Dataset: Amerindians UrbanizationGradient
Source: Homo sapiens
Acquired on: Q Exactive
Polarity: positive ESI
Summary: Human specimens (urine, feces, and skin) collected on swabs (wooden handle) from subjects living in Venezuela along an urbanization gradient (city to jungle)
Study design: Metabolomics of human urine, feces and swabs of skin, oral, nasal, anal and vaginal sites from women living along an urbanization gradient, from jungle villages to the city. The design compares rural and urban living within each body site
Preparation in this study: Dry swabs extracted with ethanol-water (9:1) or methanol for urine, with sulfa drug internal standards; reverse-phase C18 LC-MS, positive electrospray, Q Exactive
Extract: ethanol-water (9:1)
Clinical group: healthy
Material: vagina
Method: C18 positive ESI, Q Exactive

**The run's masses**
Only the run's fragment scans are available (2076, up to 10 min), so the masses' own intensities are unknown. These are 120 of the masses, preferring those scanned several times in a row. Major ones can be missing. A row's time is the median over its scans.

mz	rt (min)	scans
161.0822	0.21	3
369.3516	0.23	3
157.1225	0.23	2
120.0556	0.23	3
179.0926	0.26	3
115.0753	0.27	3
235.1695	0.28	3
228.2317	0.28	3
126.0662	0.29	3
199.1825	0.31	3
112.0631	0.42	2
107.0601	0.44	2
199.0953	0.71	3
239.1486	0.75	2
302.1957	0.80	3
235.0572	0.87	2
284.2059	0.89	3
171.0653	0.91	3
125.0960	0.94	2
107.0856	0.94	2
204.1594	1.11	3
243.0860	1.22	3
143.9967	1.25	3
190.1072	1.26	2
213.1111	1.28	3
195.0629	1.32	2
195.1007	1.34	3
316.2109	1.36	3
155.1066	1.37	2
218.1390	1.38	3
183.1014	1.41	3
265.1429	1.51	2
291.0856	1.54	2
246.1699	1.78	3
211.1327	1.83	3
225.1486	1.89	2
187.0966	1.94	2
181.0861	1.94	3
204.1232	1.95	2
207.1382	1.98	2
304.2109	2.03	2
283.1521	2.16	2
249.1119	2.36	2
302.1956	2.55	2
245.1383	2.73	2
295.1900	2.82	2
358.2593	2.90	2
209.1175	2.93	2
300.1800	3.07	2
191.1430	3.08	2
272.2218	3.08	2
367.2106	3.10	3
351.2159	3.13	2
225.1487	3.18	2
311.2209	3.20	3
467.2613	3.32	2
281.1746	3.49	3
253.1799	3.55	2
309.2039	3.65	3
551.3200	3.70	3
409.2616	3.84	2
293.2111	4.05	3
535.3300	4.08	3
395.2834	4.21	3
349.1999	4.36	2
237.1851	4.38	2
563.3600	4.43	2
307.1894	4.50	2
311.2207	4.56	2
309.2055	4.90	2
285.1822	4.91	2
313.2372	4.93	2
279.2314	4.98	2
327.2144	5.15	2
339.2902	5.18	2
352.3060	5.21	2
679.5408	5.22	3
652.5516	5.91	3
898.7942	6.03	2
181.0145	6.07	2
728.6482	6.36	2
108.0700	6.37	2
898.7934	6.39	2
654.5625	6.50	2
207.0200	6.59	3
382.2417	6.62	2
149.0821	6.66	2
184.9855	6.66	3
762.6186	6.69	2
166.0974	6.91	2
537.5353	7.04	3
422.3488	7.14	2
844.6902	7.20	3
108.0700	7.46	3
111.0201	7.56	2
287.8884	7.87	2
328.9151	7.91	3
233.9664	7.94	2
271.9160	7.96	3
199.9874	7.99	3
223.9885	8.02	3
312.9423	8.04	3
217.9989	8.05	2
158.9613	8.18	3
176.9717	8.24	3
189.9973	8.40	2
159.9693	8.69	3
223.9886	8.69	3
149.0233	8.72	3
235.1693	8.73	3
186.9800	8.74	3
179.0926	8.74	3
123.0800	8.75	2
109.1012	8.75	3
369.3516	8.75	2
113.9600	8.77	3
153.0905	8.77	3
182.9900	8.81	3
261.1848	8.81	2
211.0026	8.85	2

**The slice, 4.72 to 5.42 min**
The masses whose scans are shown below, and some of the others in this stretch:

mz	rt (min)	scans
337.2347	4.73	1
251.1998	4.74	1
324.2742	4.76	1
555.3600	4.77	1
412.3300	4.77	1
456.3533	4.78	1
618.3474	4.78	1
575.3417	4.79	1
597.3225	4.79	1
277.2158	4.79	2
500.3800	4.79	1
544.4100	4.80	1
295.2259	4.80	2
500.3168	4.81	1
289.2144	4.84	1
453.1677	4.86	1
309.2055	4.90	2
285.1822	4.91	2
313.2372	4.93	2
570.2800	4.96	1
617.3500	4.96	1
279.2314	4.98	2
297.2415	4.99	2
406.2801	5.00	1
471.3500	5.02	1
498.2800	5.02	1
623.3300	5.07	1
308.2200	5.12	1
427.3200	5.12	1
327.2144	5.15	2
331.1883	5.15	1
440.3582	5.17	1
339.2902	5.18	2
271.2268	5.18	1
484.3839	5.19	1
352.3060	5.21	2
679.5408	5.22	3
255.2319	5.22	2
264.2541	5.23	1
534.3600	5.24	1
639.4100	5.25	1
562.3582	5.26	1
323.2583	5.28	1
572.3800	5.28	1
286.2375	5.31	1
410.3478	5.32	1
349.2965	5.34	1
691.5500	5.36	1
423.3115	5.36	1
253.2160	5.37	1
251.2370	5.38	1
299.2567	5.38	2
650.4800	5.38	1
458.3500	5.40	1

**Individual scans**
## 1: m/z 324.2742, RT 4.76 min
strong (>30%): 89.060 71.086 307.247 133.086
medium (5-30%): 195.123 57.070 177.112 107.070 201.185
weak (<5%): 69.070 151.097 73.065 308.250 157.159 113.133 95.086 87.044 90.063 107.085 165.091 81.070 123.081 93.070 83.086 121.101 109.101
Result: Tentatively CCCCCCCCOCCOCCOCCOCCO (C16H34O5, [M+NH4]+). Likely class: Organooxygen compounds.
Peak formulas, by exact mass:
  m/z 57.070 C4H9+
  m/z 69.070 C5H9+
  m/z 71.086 C5H11+
  m/z 89.060 C4H9O2+
  m/z 107.070 C4H11O3+
  m/z 151.097 C6H15O4+
  m/z 177.112 C8H17O4+
  m/z 195.123 C8H19O5+
  m/z 307.247 C16H35O5+
Candidates for C16H34O5 [M+NH4]+, with the chance of each:
  CCCCCCCCOCCOCCOCCOCCO, p=65%
  something else, p=35%

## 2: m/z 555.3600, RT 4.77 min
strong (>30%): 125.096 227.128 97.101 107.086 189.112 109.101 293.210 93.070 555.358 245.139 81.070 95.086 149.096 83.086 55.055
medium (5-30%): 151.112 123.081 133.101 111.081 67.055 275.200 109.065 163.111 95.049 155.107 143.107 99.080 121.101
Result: Low-mass fragments fit 151.112 C10H15O+, 109.101 C8H13+, 107.086 C8H11+, 97.101 C7H13+, 95.086 C7H11+, 93.070 C7H9+, 83.086 C6H11+, 81.070 C6H9+, 67.055 C5H7+, 55.055 C4H7+.

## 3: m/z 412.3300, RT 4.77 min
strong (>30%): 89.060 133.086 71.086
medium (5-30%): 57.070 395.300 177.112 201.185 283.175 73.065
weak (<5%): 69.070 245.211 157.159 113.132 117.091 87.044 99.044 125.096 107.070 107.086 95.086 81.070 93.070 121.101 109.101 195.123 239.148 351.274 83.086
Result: Low-mass fragments fit 89.060 C4H9O2+, 71.086 C5H11+, 57.070 C4H9+. Possible markers: 89.060 (polyethylene glycol unit).

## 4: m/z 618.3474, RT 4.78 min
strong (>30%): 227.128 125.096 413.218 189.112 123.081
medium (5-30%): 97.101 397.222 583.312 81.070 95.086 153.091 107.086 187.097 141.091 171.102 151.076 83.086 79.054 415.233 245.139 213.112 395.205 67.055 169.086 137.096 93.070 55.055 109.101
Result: Best ion formula, uncertain: C30H52NO12+. Another ion of the same compound would help confirm this.
Peak formulas, by exact mass:
  m/z 55.055 C4H7+
  m/z 67.055 C5H7+
  m/z 79.054 C6H7+
  m/z 81.070 C6H9+
  m/z 83.086 C6H11+
  m/z 93.070 C7H9+
  m/z 95.086 C7H11+
  m/z 97.101 C7H13+
  m/z 107.086 C8H11+
  m/z 109.101 C8H13+
  m/z 137.096 C9H13O+
  m/z 141.091 C8H13O2+
  m/z 151.076 C9H11O2+
  m/z 153.091 C9H13O2+
  m/z 169.086 C9H13O3+
  m/z 171.102 C9H15O3+
  m/z 187.097 C9H15O4+
  m/z 189.112 C9H17O4+
  m/z 213.112 C11H17O4+
  m/z 227.128 C12H19O4+
  m/z 245.139 C12H21O5+
  m/z 395.205 C21H31O7+
  m/z 397.222 C21H33O7+
  m/z 413.218 C21H33O8+
  m/z 415.233 C21H35O8+
  m/z 583.312 C30H47O11+

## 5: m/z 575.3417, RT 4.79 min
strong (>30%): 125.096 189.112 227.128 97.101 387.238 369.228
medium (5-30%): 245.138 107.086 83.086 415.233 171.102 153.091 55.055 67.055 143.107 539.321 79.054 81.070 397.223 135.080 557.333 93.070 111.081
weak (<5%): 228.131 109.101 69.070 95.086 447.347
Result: Best ion formula, uncertain: C29H51O11+.
Peak formulas, by exact mass:
  m/z 55.055 C4H7+
  m/z 67.055 C5H7+
  m/z 69.070 C5H9+
  m/z 79.054 C6H7+
  m/z 81.070 C6H9+
  m/z 83.086 C6H11+
  m/z 93.070 C7H9+
  m/z 95.086 C7H11+
  m/z 97.101 C7H13+
  m/z 107.086 C8H11+
  m/z 109.101 C8H13+
  m/z 111.081 C7H11O+
  m/z 135.080 C9H11O+
  m/z 143.107 C8H15O2+
  m/z 153.091 C9H13O2+
  m/z 171.102 C9H15O3+
  m/z 189.112 C9H17O4+
  m/z 227.128 C12H19O4+
  m/z 245.138 C12H21O5+
  m/z 369.228 C20H33O6+
  m/z 387.238 C20H35O7+
  m/z 397.223 C21H33O7+
  m/z 415.233 C21H35O8+
  m/z 539.321 C29H47O9+
  m/z 557.333 C29H49O10+

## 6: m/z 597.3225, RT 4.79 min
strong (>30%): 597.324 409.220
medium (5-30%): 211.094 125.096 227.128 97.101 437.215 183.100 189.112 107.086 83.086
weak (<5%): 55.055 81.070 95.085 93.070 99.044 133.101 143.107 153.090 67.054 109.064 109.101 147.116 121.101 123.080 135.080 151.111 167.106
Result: Best ion formula, uncertain: C29H50NaO11+.
Peak formulas, by exact mass:
  m/z 55.055 C4H7+
  m/z 67.054 C5H7+
  m/z 81.070 C6H9+
  m/z 83.086 C6H11+
  m/z 93.070 C7H9+
  m/z 95.085 C7H11+
  m/z 97.101 C7H13+
  m/z 99.044 C5H7O2+
  m/z 107.086 C8H11+
  m/z 109.064 C7H9O+
  m/z 109.101 C8H13+
  m/z 135.080 C9H11O+
  m/z 143.107 C8H15O2+
  m/z 147.116 C11H15+
  m/z 151.111 C10H15O+
  m/z 153.090 C9H13O2+
  m/z 167.106 C10H15O2+
  m/z 183.100 C8H16NaO3+
  m/z 189.112 C9H17O4+
  m/z 211.094 C9H16NaO4+
  m/z 227.128 C12H19O4+
  m/z 409.220 C20H34NaO7+
  m/z 437.215 C21H34NaO8+
  m/z 597.324 C29H50NaO11+ precursor

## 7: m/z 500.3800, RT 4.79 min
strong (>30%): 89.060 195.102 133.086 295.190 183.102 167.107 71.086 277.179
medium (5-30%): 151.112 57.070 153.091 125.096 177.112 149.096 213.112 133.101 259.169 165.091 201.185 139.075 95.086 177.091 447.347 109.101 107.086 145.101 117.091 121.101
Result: C24H54NO9+; most likely C24H50O9 as [M+NH4]+. No structure assigned.
Peak formulas, by exact mass:
  m/z 57.070 C4H9+
  m/z 71.086 C5H11+
  m/z 89.060 C4H9O2+
  m/z 95.086 C7H11+
  m/z 107.086 C8H11+
  m/z 109.101 C8H13+
  m/z 117.091 C6H13O2+
  m/z 139.075 C8H11O2+
  m/z 145.101 C11H13+
  m/z 149.096 C10H13O+
  m/z 151.112 C10H15O+
  m/z 153.091 C9H13O2+
  m/z 165.091 C10H13O2+
  m/z 167.107 C10H15O2+
  m/z 177.091 C11H13O2+
  m/z 177.112 C8H17O4+
  m/z 183.102 C10H15O3+
  m/z 195.102 C11H15O3+
  m/z 201.185 C12H25O2+
  m/z 213.112 C11H17O4+
  m/z 259.169 C17H23O2+
Candidates for C24H50O9 [M+NH4]+, with the chance of each:
  CCCCCCCCOCCOCCOCCOCCOCCOCCOCCOCCO, p=36%
  something else, p=64%

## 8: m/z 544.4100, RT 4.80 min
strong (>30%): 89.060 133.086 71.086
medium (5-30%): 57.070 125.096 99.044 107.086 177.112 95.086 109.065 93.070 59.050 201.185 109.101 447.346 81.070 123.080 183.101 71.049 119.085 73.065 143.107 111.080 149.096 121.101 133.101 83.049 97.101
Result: Low-mass fragments fit 119.085 C9H11+, 109.101 C8H13+, 107.086 C8H11+, 97.101 C7H13+, 95.086 C7H11+, 93.070 C7H9+, 89.060 C4H9O2+, 81.070 C6H9+, 73.065 C4H9O+, 71.086 C5H11+, 59.050 C3H7O+, 57.070 C4H9+. Possible markers: 89.060 (polyethylene glycol unit).

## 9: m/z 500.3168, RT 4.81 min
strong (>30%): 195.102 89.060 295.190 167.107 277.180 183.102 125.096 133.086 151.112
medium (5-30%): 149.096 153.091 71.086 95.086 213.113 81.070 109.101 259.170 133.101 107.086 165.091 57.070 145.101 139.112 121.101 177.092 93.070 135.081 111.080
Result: Low-mass fragments fit 145.101 C11H13+, 109.101 C8H13+, 107.086 C8H11+, 95.086 C7H11+, 93.070 C7H9+, 89.060 C4H9O2+, 81.070 C6H9+, 71.086 C5H11+, 57.070 C4H9+. Possible markers: 89.060 (polyethylene glycol unit).

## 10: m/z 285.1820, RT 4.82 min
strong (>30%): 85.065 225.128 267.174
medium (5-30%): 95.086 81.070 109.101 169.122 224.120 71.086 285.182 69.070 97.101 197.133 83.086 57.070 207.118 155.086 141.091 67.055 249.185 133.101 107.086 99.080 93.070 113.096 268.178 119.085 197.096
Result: Best ion formula, uncertain: C19H25O2+.
Peak formulas, by exact mass:
  m/z 57.070 C4H9+
  m/z 67.055 C5H7+
  m/z 69.070 C5H9+
  m/z 71.086 C5H11+
  m/z 81.070 C6H9+
  m/z 83.086 C6H11+
  m/z 85.065 C5H9O+
  m/z 93.070 C7H9+
  m/z 95.086 C7H11+
  m/z 97.101 C7H13+
  m/z 99.080 C6H11O+
  m/z 107.086 C8H11+
  m/z 109.101 C8H13+
  m/z 113.096 C7H13O+
  m/z 119.085 C9H11+
  m/z 141.091 C8H13O2+
  m/z 155.086 C12H11+
  m/z 169.122 C10H17O2+
  m/z 197.096 C14H13O+
  m/z 197.133 C15H17+
  m/z 207.118 C16H15+
  m/z 224.120 C16H16O+•
  m/z 225.128 C16H17O+
  m/z 267.174 C19H23O+
  m/z 285.182 C19H25O2+ precursor

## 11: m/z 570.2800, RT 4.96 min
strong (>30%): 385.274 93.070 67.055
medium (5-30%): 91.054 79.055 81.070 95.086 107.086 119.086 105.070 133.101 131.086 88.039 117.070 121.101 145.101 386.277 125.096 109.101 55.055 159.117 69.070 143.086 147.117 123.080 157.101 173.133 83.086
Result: C28H44NO9P, [M+H]+: LPS 22:6 or an isomer (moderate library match). The chain is known only by its carbons and double bonds. Belongs to lysophosphatidylserine.
Peak formulas, by exact mass:
  m/z 91.054 C7H7+
  m/z 93.070 C7H9+
  m/z 95.086 C7H11+
  m/z 105.070 C8H9+
  m/z 107.086 C8H11+
  m/z 109.101 C8H13+
  m/z 117.070 C9H9+
  m/z 119.086 C9H11+
  m/z 131.086 C10H11+
  m/z 143.086 C11H11+
  m/z 145.101 C11H13+
  m/z 147.117 C11H15+
  m/z 157.101 C12H13+
  m/z 159.117 C12H15+
  m/z 173.133 C13H17+

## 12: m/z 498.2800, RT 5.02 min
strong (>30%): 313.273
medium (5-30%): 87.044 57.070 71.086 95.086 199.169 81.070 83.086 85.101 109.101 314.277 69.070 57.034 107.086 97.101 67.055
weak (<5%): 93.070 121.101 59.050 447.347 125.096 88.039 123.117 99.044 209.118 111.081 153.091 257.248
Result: Ion formula C22H45NO9P+; adduct and structure open. Likely class: Glycerophospholipids.
Peak formulas, by exact mass:
  m/z 57.034 C3H5O+
  m/z 57.070 C4H9+
  m/z 59.050 C3H7O+
  m/z 67.055 C5H7+
  m/z 69.070 C5H9+
  m/z 71.086 C5H11+
  m/z 81.070 C6H9+
  m/z 83.086 C6H11+
  m/z 85.101 C6H13+
  m/z 87.044 C4H7O2+
  m/z 88.039 C3H6NO2+
  m/z 93.070 C7H9+
  m/z 95.086 C7H11+
  m/z 97.101 C7H13+
  m/z 107.086 C8H11+
  m/z 109.101 C8H13+
  m/z 199.169 C12H23O2+
  m/z 313.273 C19H37O3+

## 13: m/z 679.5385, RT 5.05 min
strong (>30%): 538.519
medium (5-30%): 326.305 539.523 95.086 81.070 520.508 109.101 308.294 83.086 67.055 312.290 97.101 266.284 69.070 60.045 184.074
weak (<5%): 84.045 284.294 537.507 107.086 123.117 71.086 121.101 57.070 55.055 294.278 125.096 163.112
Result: Ion formula C36H76N2O7P+; adduct and structure open. Likely class: Organic phosphoric acids and derivatives.
Peak formulas, by exact mass:
  m/z 60.045 C2H6NO+
  m/z 67.055 C5H7+
  m/z 69.070 C5H9+
  m/z 81.070 C6H9+
  m/z 83.086 C6H11+
  m/z 84.045 C4H6NO+
  m/z 95.086 C7H11+
  m/z 97.101 C7H13+
  m/z 109.101 C8H13+
  m/z 184.074 C5H15NO4P+
  m/z 266.284 C18H36N+
  m/z 284.294 C18H38NO+
  m/z 308.294 C20H38NO+
  m/z 312.290 C19H38NO2+
  m/z 326.305 C20H40NO2+
  m/z 520.508 C34H66NO2+
  m/z 538.519 C34H68NO3+

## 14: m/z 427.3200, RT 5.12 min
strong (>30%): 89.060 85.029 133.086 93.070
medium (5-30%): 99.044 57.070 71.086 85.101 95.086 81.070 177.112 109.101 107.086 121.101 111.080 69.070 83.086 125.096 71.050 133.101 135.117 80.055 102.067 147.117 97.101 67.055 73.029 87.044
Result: Best ion formula, uncertain: C28H43O3+.
Peak formulas, by exact mass:
  m/z 57.070 C4H9+
  m/z 67.055 C5H7+
  m/z 69.070 C5H9+
  m/z 71.050 C4H7O+
  m/z 71.086 C5H11+
  m/z 73.029 C3H5O2+
  m/z 81.070 C6H9+
  m/z 83.086 C6H11+
  m/z 85.029 C4H5O2+
  m/z 85.101 C6H13+
  m/z 87.044 C4H7O2+
  m/z 93.070 C7H9+
  m/z 95.086 C7H11+
  m/z 97.101 C7H13+
  m/z 99.044 C5H7O2+
  m/z 107.086 C8H11+
  m/z 109.101 C8H13+
  m/z 111.080 C7H11O+
  m/z 135.117 C10H15+
  m/z 147.117 C11H15+

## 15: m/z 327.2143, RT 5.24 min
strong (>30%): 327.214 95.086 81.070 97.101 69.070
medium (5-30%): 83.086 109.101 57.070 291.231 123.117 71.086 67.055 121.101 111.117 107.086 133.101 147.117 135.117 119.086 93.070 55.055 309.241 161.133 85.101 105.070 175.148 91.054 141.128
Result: Best ion formula, uncertain: C16H32NaO5+.
Peak formulas, by exact mass:
  m/z 55.055 C4H7+
  m/z 57.070 C4H9+
  m/z 67.055 C5H7+
  m/z 69.070 C5H9+
  m/z 71.086 C5H11+
  m/z 81.070 C6H9+
  m/z 83.086 C6H11+
  m/z 85.101 C6H13+
  m/z 91.054 C7H7+
  m/z 93.070 C7H9+
  m/z 95.086 C7H11+
  m/z 97.101 C7H13+
  m/z 105.070 C8H9+
  m/z 107.086 C8H11+
  m/z 109.101 C8H13+
  m/z 111.117 C8H15+
  m/z 119.086 C9H11+
  m/z 123.117 C9H15+
  m/z 135.117 C10H15+
  m/z 141.128 C9H17O+
  m/z 147.117 C11H15+
  m/z 161.133 C12H17+
  m/z 175.148 C13H19+
  m/z 327.214 C16H32NaO5+ precursor

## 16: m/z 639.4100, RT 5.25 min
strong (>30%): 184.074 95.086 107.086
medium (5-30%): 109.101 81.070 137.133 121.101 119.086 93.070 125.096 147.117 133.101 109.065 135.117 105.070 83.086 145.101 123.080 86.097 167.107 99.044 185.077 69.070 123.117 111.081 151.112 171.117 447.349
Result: Low-mass fragments fit 171.117 C13H15+, 147.117 C11H15+, 145.101 C11H13+, 137.133 C10H17+, 135.117 C10H15+, 123.117 C9H15+, 119.086 C9H11+, 109.101 C8H13+, 107.086 C8H11+, 105.070 C8H9+, 95.086 C7H11+, 93.070 C7H9+, 86.097 C5H12N+, 83.086 C6H11+, 81.070 C6H9+, 69.070 C5H9+.

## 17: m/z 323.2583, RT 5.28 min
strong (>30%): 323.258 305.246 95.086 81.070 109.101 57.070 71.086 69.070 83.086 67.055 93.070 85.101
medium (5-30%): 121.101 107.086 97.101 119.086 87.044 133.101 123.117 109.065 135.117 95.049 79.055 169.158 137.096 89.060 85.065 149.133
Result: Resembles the [M+H]+ spectrum of FA 18:2;O (m/z 297.2424); the precursor differs by +C2H2. Ion C20H35O3+, neutral C20H34O3. Likely change: C2H2 more (two carbons and a double bond). The scaffold is a hypothesis.
Peak formulas, by exact mass:
  m/z 57.070 C4H9+
  m/z 67.055 C5H7+
  m/z 69.070 C5H9+
  m/z 71.086 C5H11+
  m/z 79.055 C6H7+
  m/z 81.070 C6H9+
  m/z 83.086 C6H11+
  m/z 85.065 C5H9O+
  m/z 85.101 C6H13+
  m/z 93.070 C7H9+
  m/z 95.049 C6H7O+
  m/z 95.086 C7H11+
  m/z 97.101 C7H13+
  m/z 107.086 C8H11+
  m/z 109.065 C7H9O+
  m/z 109.101 C8H13+
  m/z 119.086 C9H11+
  m/z 123.117 C9H15+
  m/z 135.117 C10H15+
  m/z 137.096 C9H13O+
  m/z 149.133 C11H17+
  m/z 305.246 C20H33O2+
  m/z 323.258 C20H35O3+ precursor

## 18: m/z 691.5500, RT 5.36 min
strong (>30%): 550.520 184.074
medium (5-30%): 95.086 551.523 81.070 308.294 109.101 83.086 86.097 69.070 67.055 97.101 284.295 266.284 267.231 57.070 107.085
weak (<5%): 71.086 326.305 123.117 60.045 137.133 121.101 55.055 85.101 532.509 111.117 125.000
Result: Low-mass fragments fit 109.101 C8H13+, 107.085 C8H11+, 97.101 C7H13+, 95.086 C7H11+, 86.097 C5H12N+, 83.086 C6H11+, 81.070 C6H9+, 69.070 C5H9+, 67.055 C5H7+, 57.070 C4H9+.

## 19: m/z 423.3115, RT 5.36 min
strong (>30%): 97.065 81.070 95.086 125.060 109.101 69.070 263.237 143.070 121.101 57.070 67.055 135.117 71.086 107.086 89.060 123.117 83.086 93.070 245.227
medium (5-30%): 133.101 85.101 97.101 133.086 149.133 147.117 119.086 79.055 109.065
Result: C25H43O5+; most likely C25H42O5 as [M+H]+. No structure assigned.
Peak formulas, by exact mass:
  m/z 57.070 C4H9+
  m/z 67.055 C5H7+
  m/z 69.070 C5H9+
  m/z 71.086 C5H11+
  m/z 79.055 C6H7+
  m/z 81.070 C6H9+
  m/z 83.086 C6H11+
  m/z 85.101 C6H13+
  m/z 93.070 C7H9+
  m/z 95.086 C7H11+
  m/z 97.065 C6H9O+
  m/z 97.101 C7H13+
  m/z 107.086 C8H11+
  m/z 109.065 C7H9O+
  m/z 109.101 C8H13+
  m/z 119.086 C9H11+
  m/z 123.117 C9H15+
  m/z 125.060 C7H9O2+
  m/z 135.117 C10H15+
  m/z 143.070 C7H11O3+
  m/z 147.117 C11H15+
  m/z 149.133 C11H17+
  m/z 245.227 C18H29+
  m/z 263.237 C18H31O+

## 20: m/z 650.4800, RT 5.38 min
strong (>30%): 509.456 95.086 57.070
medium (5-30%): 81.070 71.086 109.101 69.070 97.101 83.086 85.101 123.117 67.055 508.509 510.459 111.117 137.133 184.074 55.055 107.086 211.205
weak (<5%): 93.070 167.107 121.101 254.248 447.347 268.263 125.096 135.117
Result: Ion formula C34H69NO8P+; adduct and structure open. Likely class: Glycerophospholipids.
Peak formulas, by exact mass:
  m/z 55.055 C4H7+
  m/z 57.070 C4H9+
  m/z 67.055 C5H7+
  m/z 69.070 C5H9+
  m/z 71.086 C5H11+
  m/z 81.070 C6H9+
  m/z 83.086 C6H11+
  m/z 85.101 C6H13+
  m/z 93.070 C7H9+
  m/z 95.086 C7H11+
  m/z 97.101 C7H13+
  m/z 107.086 C8H11+
  m/z 109.101 C8H13+
  m/z 111.117 C8H15+
  m/z 123.117 C9H15+
  m/z 137.133 C10H17+
  m/z 167.107 C10H15O2+
  m/z 184.074 C5H15NO4P+
  m/z 211.205 C14H27O+
  m/z 508.509 C33H66NO2+
  m/z 509.456 C32H61O4+

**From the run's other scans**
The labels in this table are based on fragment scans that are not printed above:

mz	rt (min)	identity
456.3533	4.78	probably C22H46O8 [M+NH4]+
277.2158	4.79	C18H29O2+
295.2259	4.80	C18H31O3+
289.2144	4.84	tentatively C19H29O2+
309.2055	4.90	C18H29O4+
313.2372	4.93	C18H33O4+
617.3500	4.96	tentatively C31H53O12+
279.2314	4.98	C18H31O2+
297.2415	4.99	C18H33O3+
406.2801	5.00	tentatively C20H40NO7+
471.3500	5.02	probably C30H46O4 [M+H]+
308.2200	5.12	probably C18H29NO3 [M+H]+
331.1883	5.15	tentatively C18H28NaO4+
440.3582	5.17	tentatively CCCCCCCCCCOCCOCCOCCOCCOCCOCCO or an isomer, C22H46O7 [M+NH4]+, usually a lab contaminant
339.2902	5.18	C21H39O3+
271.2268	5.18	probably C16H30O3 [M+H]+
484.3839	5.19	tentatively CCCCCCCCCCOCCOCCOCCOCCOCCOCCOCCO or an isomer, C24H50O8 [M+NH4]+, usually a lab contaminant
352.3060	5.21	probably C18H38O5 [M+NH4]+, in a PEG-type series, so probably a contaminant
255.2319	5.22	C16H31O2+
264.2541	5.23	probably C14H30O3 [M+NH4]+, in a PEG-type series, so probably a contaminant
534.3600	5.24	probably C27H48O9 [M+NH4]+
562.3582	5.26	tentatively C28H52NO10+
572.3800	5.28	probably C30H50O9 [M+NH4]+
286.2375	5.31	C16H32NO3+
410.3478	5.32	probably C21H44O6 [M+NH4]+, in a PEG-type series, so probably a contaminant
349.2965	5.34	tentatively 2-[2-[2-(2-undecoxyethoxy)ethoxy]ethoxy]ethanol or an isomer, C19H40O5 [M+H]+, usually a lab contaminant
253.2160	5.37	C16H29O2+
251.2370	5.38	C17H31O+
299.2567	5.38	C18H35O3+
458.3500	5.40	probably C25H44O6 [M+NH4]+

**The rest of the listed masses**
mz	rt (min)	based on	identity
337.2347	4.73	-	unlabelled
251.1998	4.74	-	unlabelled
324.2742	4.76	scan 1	tentatively CCCCCCCCOCCOCCOCCOCCO, C16H34O5 [M+NH4]+, usually a lab contaminant
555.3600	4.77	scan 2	unlabelled
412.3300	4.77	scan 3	unlabelled
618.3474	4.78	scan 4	tentatively C30H52NO12+
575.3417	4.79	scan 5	tentatively C29H51O11+
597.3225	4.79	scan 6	tentatively C29H50NaO11+
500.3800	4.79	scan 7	probably C24H50O9 [M+NH4]+
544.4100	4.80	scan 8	unlabelled
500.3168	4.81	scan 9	unlabelled
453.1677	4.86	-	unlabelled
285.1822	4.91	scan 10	tentatively C19H25O2+
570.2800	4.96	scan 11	tentatively LPS 22:6 or an isomer, C28H44NO9P [M+H]+
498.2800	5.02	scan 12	C22H45NO9P+
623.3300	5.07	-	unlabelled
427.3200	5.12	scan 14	tentatively C28H43O3+
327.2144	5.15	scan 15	tentatively C16H32NaO5+
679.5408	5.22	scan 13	C36H76N2O7P+
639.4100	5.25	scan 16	unlabelled
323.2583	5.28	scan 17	probably C20H34O3 [M+H]+
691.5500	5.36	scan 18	unlabelled
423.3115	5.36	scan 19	probably C25H42O5 [M+H]+
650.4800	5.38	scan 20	C34H69NO8P+